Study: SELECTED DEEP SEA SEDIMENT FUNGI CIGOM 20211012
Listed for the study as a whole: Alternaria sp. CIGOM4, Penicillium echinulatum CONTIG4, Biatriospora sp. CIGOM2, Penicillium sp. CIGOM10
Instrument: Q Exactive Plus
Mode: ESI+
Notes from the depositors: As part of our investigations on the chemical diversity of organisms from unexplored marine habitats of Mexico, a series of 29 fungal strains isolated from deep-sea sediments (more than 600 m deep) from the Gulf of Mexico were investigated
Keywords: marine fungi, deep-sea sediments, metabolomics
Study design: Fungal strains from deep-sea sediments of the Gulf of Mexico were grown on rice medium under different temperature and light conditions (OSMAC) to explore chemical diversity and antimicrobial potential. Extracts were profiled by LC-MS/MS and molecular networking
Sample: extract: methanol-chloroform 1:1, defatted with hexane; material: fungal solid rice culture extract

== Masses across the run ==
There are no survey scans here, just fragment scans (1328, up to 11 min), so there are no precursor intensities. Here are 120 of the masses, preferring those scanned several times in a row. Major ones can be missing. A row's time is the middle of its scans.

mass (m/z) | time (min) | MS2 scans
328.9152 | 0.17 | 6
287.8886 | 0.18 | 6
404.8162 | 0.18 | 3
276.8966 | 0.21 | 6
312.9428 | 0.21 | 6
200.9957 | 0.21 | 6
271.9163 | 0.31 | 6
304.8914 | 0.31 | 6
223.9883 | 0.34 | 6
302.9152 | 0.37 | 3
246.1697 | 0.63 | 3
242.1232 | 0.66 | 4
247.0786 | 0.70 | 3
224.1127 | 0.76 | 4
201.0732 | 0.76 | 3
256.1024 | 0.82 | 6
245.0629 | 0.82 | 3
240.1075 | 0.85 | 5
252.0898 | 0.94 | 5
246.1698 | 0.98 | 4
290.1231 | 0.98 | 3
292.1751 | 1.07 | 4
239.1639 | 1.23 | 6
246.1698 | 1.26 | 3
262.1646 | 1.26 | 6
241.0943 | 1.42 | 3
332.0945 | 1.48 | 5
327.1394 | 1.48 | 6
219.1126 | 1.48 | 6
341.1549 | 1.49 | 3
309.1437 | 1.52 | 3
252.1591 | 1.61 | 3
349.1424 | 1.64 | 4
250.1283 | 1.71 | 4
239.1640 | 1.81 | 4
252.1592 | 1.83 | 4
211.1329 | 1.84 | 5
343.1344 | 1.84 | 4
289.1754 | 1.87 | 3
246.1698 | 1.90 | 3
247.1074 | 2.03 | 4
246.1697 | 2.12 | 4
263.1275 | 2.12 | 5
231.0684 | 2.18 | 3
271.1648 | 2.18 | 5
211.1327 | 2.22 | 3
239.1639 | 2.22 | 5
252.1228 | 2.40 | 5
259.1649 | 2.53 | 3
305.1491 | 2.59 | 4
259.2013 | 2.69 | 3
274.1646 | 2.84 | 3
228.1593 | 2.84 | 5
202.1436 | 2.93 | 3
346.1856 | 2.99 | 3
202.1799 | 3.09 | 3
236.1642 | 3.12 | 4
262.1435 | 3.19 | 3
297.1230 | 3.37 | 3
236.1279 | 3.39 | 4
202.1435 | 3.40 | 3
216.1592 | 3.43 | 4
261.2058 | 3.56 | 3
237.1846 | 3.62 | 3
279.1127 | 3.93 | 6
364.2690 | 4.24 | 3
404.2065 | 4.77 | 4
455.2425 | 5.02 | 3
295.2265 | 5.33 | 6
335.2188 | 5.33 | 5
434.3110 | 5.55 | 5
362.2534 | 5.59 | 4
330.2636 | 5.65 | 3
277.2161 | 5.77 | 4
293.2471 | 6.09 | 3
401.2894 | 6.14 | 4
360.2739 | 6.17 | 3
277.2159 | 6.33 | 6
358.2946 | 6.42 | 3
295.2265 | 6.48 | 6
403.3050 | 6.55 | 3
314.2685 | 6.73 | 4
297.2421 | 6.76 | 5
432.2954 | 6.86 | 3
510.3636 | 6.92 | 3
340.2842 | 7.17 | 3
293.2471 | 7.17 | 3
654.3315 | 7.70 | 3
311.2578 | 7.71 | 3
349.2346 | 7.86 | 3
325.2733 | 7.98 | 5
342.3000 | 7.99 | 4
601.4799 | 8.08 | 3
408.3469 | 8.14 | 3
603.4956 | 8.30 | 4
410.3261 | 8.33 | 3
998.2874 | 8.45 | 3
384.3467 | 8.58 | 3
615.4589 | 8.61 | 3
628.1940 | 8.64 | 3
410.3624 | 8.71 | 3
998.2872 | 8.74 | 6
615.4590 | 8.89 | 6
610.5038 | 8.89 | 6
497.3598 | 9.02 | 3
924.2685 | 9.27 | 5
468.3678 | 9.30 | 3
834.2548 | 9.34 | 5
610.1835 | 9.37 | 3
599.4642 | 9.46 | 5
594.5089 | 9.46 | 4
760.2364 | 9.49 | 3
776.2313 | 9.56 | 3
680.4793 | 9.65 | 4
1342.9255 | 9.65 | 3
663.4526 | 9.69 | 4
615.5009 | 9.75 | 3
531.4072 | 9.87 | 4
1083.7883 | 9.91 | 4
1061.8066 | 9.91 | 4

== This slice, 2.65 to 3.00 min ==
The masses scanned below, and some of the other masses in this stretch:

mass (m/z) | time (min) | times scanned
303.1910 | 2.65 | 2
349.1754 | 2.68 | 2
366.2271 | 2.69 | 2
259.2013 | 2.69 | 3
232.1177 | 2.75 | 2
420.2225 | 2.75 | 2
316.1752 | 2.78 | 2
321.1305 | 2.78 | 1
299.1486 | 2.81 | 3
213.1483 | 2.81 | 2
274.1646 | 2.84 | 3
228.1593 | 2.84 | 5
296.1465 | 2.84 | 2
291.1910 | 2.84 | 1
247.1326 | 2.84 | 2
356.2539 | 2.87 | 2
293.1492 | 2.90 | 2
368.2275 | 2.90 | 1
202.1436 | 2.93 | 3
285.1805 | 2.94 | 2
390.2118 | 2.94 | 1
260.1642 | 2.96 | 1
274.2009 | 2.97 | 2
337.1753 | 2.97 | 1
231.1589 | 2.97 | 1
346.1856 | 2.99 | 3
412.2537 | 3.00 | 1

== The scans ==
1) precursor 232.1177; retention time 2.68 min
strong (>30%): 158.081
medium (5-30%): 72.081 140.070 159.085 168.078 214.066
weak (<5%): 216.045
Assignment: Ion C10H18NO5+, likely [M+H]+ of C10H17NO5; structure open. (p = 0.94) Likely class: Carboxylic acids and derivatives.

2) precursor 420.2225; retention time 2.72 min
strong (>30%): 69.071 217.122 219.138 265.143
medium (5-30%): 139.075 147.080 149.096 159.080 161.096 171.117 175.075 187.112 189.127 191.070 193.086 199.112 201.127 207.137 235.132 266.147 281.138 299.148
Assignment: Ion formula probably C19H34NO9+. (p = 0.53)

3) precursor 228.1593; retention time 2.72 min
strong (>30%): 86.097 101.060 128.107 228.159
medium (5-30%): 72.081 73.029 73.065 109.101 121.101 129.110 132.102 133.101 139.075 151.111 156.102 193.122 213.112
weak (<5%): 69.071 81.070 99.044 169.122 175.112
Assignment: Ion C12H22NO3+, likely [M+H]+ of C12H21NO3; structure open. (p = 0.77) Likely class: Carboxylic acids and derivatives.

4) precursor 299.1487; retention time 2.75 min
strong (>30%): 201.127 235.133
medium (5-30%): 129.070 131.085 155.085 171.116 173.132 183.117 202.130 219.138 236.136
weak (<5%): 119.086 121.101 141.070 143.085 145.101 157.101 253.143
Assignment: Ion C15H23O6+, likely [M+H]+ of C15H22O6; structure open. (p = 0.93)

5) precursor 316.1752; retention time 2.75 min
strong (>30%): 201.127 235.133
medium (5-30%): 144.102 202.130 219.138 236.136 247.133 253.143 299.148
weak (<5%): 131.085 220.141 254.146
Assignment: Comes out with scan 4, and the two masses fit one molecule, C15H22O6, as [M+H]+ there and [M+NH4]+ here. That would make the ion C15H26NO6+.

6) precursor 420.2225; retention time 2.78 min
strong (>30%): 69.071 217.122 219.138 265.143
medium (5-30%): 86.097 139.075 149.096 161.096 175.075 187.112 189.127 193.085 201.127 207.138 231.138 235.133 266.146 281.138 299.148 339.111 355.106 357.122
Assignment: Ion formula probably C19H34NO9+. (p = 0.53)

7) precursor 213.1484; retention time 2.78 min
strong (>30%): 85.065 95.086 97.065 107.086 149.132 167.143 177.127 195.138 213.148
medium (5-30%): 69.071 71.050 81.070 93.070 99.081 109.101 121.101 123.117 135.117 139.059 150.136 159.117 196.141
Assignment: The ion is C12H21O3+. (p = 1.00)

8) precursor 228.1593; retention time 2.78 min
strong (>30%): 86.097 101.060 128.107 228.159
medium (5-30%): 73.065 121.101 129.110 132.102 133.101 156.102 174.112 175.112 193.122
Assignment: The ion is C12H22NO3+. (p = 0.98) Likely class: Carboxylic acids and derivatives.

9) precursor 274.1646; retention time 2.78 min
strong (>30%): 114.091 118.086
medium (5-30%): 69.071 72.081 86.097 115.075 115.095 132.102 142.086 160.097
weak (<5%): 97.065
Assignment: Ion C13H24NO5+, likely [M+H]+ of C13H23NO5; structure open. (p = 0.99) Likely class: Carboxylic acids and derivatives.

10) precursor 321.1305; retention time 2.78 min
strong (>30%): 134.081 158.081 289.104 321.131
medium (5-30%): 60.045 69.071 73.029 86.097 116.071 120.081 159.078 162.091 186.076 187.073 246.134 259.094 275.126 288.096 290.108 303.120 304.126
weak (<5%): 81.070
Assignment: Comes out with scan 4, and the two masses fit one molecule, C15H22O6, as [M+H]+ there and [M+Na]+ here. Going by this scan only: Mass differences fit H2O to 303.120, CH4O to 289.104. Small ions: 162.091 C10H12NO+, 158.081 C7H12NO3+, 134.081 C5H12NO3+, 120.081 C8H10N+, 116.071 C5H10NO2+.

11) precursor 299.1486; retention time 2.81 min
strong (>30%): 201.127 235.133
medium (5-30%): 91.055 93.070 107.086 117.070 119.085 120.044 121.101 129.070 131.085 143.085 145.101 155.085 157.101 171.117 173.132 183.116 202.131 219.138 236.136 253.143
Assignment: Ion C15H23O6+, likely [M+H]+ of C15H22O6; structure open. (p = 0.93)

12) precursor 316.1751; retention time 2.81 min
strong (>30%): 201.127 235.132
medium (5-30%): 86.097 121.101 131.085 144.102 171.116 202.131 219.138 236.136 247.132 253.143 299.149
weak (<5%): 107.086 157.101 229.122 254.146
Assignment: Elutes with scan 4, and together they fit one molecule, C15H22O6, as [M+H]+ there and [M+NH4]+ here. The ion is then C15H26NO6+.

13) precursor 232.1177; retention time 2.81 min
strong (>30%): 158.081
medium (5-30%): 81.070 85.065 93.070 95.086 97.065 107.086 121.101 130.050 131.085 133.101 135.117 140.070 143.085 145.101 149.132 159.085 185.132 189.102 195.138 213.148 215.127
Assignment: Ion formula probably C10H18NO5+. (p = 0.86)

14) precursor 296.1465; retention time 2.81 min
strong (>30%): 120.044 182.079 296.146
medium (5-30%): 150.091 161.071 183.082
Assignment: Appears at about the same time as scan 9, and the two masses fit one molecule, C13H23NO5, as [M+H]+ there and [M+Na]+ here. So this ion is probably C13H23NNaO5+.

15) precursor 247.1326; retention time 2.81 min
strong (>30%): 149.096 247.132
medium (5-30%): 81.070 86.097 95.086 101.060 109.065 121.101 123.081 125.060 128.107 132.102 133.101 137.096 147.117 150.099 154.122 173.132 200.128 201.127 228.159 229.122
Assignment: Mass differences fit H2O to 229.122, CH2O2 to 201.127, C2H2O3 to 173.132. Small ions: 149.096 C10H13O+, 128.107 C7H14NO+, 109.065 C7H9O+, 101.060 C5H9O2+, 86.097 C5H12N+.

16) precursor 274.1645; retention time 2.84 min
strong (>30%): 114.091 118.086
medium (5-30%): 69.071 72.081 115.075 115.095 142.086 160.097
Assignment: Ion C13H24NO5+, likely [M+H]+ of C13H23NO5; structure open. (p = 0.99) Likely class: Carboxylic acids and derivatives.

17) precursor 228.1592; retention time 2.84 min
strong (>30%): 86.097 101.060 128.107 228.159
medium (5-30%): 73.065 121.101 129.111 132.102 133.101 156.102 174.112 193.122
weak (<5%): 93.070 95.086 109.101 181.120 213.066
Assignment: Ion C12H22NO3+, likely [M+H]+ of C12H21NO3; structure open. (p = 0.78) Likely class: Carboxylic acids and derivatives.

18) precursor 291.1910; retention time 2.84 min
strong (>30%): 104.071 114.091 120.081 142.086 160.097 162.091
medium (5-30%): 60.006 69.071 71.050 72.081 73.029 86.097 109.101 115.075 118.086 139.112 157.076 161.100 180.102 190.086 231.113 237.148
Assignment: Comes out with scan 9, and the two masses fit one molecule, C13H23NO5, as [M+H]+ there and [M+NH4]+ here. That would make the ion C13H27N2O5+.

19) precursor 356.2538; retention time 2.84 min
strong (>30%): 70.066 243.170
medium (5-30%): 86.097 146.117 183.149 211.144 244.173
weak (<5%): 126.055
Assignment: Ion C18H34N3O4+, likely [M+H]+ of C18H33N3O4; structure open. (p = 0.97)

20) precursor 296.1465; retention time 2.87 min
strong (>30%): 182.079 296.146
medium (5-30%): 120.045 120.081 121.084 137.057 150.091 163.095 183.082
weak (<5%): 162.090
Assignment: Comes out with scan 9, and together they fit one molecule, C13H23NO5, as [M+H]+ there and [M+Na]+ here. The ion is then C13H23NNaO5+.

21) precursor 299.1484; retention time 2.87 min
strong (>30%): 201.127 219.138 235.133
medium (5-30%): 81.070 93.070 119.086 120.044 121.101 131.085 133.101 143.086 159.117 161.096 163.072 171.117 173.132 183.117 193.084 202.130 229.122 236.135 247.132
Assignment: Ion C15H23O6+, likely [M+H]+ of C15H22O6; structure open. (p = 0.92)

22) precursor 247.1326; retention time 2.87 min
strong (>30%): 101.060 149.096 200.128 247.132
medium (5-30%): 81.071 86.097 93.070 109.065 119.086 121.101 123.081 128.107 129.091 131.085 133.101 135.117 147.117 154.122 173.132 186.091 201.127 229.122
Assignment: Mass differences fit H2O to 229.122, CH2O2 to 201.127, C2H2O3 to 173.132. Small ions: 154.122 C9H16NO+, 149.096 C10H13O+, 129.091 C7H13O2+, 101.060 C5H9O2+, 86.097 C5H12N+.

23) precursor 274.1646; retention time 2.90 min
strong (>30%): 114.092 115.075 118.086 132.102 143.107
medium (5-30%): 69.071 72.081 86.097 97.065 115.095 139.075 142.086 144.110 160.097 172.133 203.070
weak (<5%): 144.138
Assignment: Ion C13H24NO5+, likely [M+H]+ of C13H23NO5; structure open. (p = 0.94) Likely class: Carboxylic acids and derivatives.

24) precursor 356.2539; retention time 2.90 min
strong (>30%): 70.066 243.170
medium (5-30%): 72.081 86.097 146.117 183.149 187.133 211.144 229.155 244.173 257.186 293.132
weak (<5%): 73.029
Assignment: Ion C18H34N3O4+, likely [M+H]+ of C18H33N3O4; structure open. (p = 0.96)

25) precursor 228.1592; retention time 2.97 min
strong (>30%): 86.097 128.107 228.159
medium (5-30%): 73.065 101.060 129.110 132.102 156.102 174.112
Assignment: Ion C12H22NO3+, likely [M+H]+ of C12H21NO3; structure open. (p = 0.78) Likely class: Carboxylic acids and derivatives.

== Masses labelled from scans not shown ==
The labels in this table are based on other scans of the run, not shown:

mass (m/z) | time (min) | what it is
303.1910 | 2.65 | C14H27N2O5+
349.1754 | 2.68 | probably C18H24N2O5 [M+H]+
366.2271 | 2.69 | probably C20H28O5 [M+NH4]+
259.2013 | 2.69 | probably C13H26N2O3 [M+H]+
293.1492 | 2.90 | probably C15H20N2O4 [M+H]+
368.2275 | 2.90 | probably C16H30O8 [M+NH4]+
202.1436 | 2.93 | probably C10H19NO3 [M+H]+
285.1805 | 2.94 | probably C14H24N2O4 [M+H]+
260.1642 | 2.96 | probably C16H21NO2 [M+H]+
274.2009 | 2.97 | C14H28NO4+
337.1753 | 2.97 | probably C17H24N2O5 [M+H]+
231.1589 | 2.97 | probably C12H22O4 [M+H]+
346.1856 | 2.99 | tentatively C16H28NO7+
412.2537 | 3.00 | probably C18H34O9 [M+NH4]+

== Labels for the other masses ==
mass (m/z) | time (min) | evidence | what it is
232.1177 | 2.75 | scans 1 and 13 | probably C10H17NO5 [M+H]+
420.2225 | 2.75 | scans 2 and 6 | tentatively C19H34NO9+
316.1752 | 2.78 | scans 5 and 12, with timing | probably [M+NH4]+ of the molecule that gives 299.1486 (C15H22O6)
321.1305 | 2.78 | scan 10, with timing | probably [M+Na]+ of the molecule that gives 299.1486 (C15H22O6)
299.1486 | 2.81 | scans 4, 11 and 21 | probably C15H22O6 [M+H]+
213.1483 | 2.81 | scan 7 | C12H21O3+
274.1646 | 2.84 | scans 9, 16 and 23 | probably C13H23NO5 [M+H]+
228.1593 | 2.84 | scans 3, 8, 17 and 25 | probably C12H21NO3 [M+H]+
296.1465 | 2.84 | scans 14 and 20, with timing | probably [M+Na]+ of the molecule that gives 274.1646 (C13H23NO5)
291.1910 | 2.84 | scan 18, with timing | probably [M+NH4]+ of the molecule that gives 274.1646 (C13H23NO5)
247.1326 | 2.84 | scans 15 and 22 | unknown
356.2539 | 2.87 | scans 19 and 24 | probably C18H33N3O4 [M+H]+
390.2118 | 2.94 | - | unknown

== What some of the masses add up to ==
- At 2.81 min, 3 masses probably come from one molecule, C15H22O6: 299.1486 [M+H]+, 321.1305 [M+Na]+ and 316.1752 [M+NH4]+.
- At 2.84 min, 3 masses probably come from one molecule, C13H23NO5: 274.1646 [M+H]+, 296.1465 [M+Na]+ and 291.1910 [M+NH4]+.